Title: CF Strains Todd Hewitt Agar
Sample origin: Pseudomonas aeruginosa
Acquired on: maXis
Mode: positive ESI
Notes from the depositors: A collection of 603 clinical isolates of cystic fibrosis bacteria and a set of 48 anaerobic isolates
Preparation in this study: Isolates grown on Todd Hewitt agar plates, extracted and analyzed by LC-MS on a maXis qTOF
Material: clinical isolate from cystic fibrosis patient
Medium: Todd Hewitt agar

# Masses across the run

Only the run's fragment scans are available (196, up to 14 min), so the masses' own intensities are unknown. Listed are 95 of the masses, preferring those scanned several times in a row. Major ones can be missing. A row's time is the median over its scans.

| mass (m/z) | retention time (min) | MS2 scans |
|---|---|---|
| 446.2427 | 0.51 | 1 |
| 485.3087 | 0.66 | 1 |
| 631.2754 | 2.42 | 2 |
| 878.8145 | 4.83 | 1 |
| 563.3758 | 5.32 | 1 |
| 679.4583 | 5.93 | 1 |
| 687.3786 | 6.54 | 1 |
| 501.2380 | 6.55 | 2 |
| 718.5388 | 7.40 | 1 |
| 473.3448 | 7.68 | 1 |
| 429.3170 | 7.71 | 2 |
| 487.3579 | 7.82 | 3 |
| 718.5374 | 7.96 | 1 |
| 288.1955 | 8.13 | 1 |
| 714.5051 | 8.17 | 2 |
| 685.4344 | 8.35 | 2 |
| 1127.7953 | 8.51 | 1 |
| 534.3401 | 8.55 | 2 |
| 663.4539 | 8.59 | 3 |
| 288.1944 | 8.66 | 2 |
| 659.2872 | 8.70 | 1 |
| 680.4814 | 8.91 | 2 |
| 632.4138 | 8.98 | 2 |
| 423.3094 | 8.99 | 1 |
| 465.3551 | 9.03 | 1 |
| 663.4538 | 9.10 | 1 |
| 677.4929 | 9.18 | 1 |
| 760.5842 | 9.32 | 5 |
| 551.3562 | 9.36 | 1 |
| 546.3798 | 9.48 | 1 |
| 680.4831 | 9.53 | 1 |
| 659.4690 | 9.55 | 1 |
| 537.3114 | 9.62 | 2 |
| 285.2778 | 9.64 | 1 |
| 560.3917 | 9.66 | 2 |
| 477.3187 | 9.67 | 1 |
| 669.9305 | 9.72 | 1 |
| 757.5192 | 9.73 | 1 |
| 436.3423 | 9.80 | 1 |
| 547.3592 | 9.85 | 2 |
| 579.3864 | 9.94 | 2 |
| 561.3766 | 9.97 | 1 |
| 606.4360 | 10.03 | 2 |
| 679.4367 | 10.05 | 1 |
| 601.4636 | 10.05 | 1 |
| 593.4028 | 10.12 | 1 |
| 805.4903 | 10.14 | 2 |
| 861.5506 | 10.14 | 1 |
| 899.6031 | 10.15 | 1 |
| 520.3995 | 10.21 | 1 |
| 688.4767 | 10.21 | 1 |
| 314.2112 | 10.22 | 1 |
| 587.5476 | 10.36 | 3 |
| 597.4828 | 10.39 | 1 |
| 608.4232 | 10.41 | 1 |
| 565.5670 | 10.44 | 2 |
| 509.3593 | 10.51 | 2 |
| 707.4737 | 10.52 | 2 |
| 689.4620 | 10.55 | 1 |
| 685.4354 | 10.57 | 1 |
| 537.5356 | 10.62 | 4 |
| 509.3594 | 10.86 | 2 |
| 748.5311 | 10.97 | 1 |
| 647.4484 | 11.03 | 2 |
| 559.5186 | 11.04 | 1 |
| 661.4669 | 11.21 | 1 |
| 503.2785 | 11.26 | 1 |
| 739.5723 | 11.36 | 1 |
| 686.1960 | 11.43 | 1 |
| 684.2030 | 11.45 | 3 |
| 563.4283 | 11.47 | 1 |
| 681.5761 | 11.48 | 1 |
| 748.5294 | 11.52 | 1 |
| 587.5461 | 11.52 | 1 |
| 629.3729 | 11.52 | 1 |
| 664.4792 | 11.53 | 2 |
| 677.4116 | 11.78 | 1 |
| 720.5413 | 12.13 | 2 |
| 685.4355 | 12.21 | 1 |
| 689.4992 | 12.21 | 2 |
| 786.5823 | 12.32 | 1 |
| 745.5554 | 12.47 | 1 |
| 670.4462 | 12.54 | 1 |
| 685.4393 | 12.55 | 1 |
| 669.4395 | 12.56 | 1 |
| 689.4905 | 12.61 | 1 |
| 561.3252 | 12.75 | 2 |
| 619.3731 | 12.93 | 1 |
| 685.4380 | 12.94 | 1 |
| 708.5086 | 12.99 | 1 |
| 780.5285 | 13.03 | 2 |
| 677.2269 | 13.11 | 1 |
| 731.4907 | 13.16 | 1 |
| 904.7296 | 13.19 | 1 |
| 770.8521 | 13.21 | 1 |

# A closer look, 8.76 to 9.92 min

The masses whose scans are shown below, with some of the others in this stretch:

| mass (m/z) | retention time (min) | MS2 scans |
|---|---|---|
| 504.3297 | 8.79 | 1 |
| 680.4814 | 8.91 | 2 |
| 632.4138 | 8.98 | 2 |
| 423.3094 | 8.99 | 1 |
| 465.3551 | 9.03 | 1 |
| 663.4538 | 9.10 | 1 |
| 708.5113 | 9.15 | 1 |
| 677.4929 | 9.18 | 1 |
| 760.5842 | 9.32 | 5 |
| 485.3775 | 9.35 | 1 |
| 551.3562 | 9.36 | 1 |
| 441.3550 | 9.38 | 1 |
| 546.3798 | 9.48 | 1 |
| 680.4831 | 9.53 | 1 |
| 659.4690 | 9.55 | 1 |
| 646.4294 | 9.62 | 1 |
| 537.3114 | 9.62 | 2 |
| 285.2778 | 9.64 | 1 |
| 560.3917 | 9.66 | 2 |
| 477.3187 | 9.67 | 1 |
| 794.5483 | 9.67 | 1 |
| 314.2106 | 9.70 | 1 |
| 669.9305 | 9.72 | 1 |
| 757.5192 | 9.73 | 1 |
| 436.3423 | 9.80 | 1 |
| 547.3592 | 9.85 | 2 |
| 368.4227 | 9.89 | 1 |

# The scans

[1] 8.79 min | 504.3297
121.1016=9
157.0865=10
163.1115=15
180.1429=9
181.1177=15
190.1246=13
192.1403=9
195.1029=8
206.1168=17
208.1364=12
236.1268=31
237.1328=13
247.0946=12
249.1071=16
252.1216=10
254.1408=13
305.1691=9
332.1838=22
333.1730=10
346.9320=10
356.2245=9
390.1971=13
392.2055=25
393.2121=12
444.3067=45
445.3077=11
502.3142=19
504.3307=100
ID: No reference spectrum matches. Formula: undetermined. Mass differences fit C2H4O2 to 444.3067. Fragments with one fitting formula: 121.1016 C9H13+.

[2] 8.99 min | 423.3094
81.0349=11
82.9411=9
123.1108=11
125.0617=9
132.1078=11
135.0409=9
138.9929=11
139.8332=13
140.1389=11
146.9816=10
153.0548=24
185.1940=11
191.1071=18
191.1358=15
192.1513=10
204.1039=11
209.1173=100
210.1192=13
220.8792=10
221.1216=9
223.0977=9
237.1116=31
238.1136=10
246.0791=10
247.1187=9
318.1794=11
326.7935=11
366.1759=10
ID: Best ion formula, uncertain: C25H43O5+.

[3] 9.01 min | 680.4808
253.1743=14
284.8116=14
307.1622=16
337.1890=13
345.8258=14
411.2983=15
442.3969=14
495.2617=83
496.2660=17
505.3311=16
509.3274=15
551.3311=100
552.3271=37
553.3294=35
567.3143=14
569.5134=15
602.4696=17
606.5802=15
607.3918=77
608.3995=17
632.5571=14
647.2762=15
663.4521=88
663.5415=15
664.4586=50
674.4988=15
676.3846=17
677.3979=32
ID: Best ion formula, uncertain: C42H67NO4P+. (p = 0.57). Class: Organic phosphoric acids and derivatives.
Annotated peaks:
  663.4521: C42H64O4P+ (NH3 lost)
  607.3918: C38H56O4P+ (C4H11N lost)
  551.3311: C34H48O4P+
  495.2617: C30H40O4P+
  411.2983: C24H44O3P+
  337.1890: C19H30O3P+

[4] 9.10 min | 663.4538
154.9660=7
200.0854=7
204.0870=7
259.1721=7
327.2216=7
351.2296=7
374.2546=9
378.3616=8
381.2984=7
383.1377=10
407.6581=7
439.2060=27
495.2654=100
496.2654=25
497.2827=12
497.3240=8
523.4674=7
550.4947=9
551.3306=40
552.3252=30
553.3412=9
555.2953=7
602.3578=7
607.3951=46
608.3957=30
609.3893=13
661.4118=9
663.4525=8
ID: Ion C42H64O4P+, likely [M+H]+ of C42H63O4P; structure open. (p = 0.78). Class: Organic phosphoric acids and derivatives.
Annotated peaks:
  663.4525: C42H64O4P+ precursor
  553.3412: C34H50O4P+
  551.3306: C34H48O4P+
  497.2827: C30H42O4P+
  495.2654: C30H40O4P+
  383.1377: C22H24O4P+
Chance of each structure for C42H63O4P [M+H]+:
  0.21 Tris(2,4-di-tert-butylphenyl)phosphate, CC(C)(C)c1ccc(OP(=O)(Oc2ccc(C(C)(C)C)cc2C(C)(C)C)Oc2ccc(C(C)(C)C)cc2C(C)(C)C)c(C(C)(C)C)c1
  0.06 tris(2,6-ditert-butylphenyl) phosphate, CC(C)(C)c1cccc(C(C)(C)C)c1OP(=O)(Oc1c(C(C)(C)C)cccc1C(C)(C)C)Oc1c(C(C)(C)C)cccc1C(C)(C)C
  0.73 other

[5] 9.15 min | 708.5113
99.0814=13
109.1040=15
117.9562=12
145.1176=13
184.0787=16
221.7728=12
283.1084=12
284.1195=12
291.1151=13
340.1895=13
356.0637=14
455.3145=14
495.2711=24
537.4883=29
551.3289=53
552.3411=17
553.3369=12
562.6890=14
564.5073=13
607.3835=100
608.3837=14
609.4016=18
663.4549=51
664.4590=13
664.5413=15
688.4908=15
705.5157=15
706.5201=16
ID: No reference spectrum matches. Formula: undetermined. Mass differences fit C2H7N to 663.4549. Fragments with one fitting formula: 99.0814 C6H11O+.

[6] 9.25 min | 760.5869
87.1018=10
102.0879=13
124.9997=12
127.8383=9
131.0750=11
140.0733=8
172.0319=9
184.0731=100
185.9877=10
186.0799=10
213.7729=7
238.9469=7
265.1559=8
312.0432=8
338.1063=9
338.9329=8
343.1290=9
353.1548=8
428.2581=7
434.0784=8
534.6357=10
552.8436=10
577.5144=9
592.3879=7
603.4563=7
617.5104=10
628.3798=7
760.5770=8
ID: [M+H]+ of PC 34:1, C42H82NO8P (rule-based lipid annotation).
Annotated peaks:
  760.5770: C42H83NO8P+ precursor
  617.5104: C39H69O5+
  577.5144: C37H69O4+
  184.0731: C5H15NO4P+
  124.9997: C2H6O4P+

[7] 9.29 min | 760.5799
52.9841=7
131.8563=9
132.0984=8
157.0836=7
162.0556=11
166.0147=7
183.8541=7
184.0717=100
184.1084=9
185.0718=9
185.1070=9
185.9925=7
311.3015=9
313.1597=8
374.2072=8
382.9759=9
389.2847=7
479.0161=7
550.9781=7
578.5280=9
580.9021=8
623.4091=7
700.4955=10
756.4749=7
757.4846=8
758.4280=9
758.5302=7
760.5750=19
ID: Probably PC 34:1, C42H82NO8P, as [M+H]+. (p = 0.90).
Annotated peaks:
  760.5750: C42H83NO8P+ precursor
  389.2847: C28H37O+
  184.1084: C6H19NO3P+
  184.0717: C5H15NO4P+
  162.0556: C9H8NO2+

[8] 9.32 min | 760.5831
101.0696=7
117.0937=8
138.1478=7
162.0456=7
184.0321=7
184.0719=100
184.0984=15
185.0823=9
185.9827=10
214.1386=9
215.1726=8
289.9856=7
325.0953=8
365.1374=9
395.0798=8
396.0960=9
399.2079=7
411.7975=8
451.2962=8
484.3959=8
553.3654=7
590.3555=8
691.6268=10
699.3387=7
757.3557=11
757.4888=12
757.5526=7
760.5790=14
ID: Level 3: PC 34:1 | C42H82NO8P | [M+H]+.
Annotated peaks:
  760.5790: C42H83NO8P+ precursor
  484.3959: C28H54NO5+
  184.0719: C5H15NO4P+

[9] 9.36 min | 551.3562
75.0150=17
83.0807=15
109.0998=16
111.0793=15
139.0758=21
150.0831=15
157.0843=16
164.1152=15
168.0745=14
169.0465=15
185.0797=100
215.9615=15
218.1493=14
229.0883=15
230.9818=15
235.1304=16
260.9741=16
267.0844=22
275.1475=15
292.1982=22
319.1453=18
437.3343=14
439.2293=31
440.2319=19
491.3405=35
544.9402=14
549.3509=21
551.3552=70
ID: Best ion formula, uncertain: C29H52NaO8+. A better scan would help confirm this. (p = 0.67).
Annotated peaks:
  551.3552: C29H52NaO8+ precursor
  439.2293: C21H36NaO8+
  185.0797: C9H13O4+
  169.0465: C6H10NaO4+
  139.0758: C8H11O2+
  111.0793: C7H11O+
  109.0998: C8H13+

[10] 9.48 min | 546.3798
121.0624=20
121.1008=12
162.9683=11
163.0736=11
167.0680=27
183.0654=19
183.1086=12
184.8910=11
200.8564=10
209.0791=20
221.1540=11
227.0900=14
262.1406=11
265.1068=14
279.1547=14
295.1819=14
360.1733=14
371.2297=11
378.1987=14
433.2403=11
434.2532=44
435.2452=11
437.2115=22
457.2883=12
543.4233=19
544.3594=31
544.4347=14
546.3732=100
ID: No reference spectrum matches. Formula: undetermined. Fragments with one fitting formula: 121.1008 C9H13+.

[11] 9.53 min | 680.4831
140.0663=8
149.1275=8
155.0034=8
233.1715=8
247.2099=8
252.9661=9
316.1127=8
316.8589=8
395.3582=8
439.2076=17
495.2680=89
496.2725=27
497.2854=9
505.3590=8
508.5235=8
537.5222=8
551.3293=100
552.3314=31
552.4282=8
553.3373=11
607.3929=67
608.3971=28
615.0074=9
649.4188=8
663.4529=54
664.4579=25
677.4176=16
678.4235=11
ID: Likely Tris(2,4-di-tert-butylphenyl)phosphate, CC(C)(C)c1ccc(OP(=O)(Oc2ccc(C(C)(C)C)cc2C(C)(C)C)Oc2ccc(C(C)(C)C)cc2C(C)(C)C)c(C(C)(C)C)c1 (C42H63O4P, [M+NH4]+). (p = 0.73). Class: Organic phosphoric acids and derivatives. A better scan would help confirm this.
Annotated peaks:
  663.4529: C42H64O4P+ (NH3 lost)
  607.3929: C38H56O4P+ (C4H11N lost)
  551.3293: C34H48O4P+
  495.2680: C30H40O4P+
Chance of each structure for C42H63O4P [M+NH4]+:
  0.73 Tris(2,4-di-tert-butylphenyl)phosphate, CC(C)(C)c1ccc(OP(=O)(Oc2ccc(C(C)(C)C)cc2C(C)(C)C)Oc2ccc(C(C)(C)C)cc2C(C)(C)C)c(C(C)(C)C)c1
  0.27 other

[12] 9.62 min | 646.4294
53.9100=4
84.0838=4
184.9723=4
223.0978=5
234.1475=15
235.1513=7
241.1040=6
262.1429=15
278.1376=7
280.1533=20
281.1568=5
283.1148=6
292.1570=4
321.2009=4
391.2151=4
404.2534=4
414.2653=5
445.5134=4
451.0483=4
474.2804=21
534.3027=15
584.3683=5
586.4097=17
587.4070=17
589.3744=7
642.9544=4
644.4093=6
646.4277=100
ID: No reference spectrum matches. Formula: undetermined. Mass differences fit C2H4O2 to 586.4097.

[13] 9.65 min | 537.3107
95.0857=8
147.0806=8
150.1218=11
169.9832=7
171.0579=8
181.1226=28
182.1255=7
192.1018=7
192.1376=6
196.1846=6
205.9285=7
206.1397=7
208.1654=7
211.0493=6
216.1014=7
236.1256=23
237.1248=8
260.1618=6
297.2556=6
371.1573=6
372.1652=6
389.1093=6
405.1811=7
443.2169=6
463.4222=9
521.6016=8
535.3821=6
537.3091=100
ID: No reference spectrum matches. Formula: undetermined. Fragments with one fitting formula: 95.0857 C7H11+.

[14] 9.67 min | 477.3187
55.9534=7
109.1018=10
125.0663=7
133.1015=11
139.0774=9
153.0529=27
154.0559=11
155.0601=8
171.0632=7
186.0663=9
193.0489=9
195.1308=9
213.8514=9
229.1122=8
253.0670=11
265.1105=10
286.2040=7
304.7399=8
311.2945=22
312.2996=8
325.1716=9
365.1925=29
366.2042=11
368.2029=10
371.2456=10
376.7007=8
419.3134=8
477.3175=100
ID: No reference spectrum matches. Formula: undetermined. Fragments with one fitting formula: 133.1015 C10H13+, 109.1018 C8H13+.

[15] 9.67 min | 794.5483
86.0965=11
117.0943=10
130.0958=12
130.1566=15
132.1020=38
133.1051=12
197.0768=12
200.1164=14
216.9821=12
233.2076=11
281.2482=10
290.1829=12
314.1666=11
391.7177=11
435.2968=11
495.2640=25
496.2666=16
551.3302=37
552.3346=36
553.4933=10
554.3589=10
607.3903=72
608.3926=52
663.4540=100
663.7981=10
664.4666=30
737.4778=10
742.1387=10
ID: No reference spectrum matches. Formula: undetermined. Fragments with one fitting formula: 130.0958 C5H12N3O+, 86.0965 C5H12N+.

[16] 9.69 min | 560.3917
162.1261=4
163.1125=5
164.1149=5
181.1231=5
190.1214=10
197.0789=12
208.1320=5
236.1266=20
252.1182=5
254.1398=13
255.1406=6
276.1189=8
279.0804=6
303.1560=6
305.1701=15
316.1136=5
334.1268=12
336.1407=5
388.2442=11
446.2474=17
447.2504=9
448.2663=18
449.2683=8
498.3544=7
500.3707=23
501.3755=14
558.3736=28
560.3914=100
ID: Ion C31H55NNaO6+, likely [M+Na]+ of C31H55NO6; structure open. A better scan would help confirm this. (p = 0.77).
Annotated peaks:
  560.3914: C31H55NNaO6+ precursor
  448.2663: C23H39NNaO6+
  446.2474: C23H37NNaO6+
  388.2442: C21H35NNaO4+
  336.1407: C15H23NNaO6+
  334.1268: C15H21NNaO6+
  305.1701: C16H26NaO4+
  276.1189: C13H19NNaO4+
  254.1398: C13H20NO4+
  252.1182: C11H19NNaO4+
  208.1320: C12H18NO2+
  190.1214: C12H16NO+
  181.1231: C11H17O2+
  163.1125: C11H15O+

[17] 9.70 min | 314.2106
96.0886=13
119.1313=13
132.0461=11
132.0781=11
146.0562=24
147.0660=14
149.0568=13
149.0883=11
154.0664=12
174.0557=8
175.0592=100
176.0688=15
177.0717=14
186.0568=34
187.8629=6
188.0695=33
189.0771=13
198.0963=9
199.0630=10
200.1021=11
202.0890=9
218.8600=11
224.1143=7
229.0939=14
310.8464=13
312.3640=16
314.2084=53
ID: Ion C20H28NO2+, likely [M+H]+ of C20H27NO2; structure open. Much of the strong signal is not assigned to this ion.

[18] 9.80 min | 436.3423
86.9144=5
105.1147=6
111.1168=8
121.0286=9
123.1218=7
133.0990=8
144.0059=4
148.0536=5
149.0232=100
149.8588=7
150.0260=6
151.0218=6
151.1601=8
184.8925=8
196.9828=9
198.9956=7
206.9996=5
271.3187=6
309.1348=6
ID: Best ion formula, uncertain: C26H46NO4+. (p = 0.78).
Annotated peaks:
  149.0232: C8H5O3+
  121.0286: C7H5O2+
  111.1168: C8H15+

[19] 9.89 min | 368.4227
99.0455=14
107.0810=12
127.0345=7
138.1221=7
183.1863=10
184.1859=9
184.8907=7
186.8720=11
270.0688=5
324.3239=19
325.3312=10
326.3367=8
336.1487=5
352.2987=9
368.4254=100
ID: Best ion formula, uncertain: C25H54N+. A better scan would help confirm this.

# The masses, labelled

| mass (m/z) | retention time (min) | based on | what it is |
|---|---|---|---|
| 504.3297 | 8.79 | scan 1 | unknown |
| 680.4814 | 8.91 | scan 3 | tentatively C42H67NO4P+ |
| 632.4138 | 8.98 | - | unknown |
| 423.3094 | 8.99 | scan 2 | tentatively C25H43O5+ |
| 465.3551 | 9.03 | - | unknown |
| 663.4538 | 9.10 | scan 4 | probably C42H63O4P [M+H]+ |
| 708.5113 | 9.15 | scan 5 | unknown |
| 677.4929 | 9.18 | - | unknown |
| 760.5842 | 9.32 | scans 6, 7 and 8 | PC 34:1, C42H82NO8P [M+H]+ |
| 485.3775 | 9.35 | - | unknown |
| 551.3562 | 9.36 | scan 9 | tentatively C29H52NaO8+ |
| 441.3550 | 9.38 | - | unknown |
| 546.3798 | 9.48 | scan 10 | unknown |
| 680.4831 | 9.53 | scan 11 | likely Tris(2,4-di-tert-butylphenyl)phosphate, C42H63O4P [M+NH4]+, usually a lab contaminant |
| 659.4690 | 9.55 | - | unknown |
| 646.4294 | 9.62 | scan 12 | unknown |
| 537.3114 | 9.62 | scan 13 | unknown |
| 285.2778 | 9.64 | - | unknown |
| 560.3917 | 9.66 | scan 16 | probably C31H55NO6 [M+Na]+ |
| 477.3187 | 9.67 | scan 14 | unknown |
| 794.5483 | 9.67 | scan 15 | unknown |
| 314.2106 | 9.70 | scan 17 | probably C20H27NO2 [M+H]+ (the spectrum may be mixed) |
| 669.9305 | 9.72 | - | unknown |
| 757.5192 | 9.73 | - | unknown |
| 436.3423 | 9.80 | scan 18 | tentatively C26H46NO4+ |
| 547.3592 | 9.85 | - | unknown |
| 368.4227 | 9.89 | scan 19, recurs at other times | tentatively C25H54N+ (perhaps background, or a peak's tail) |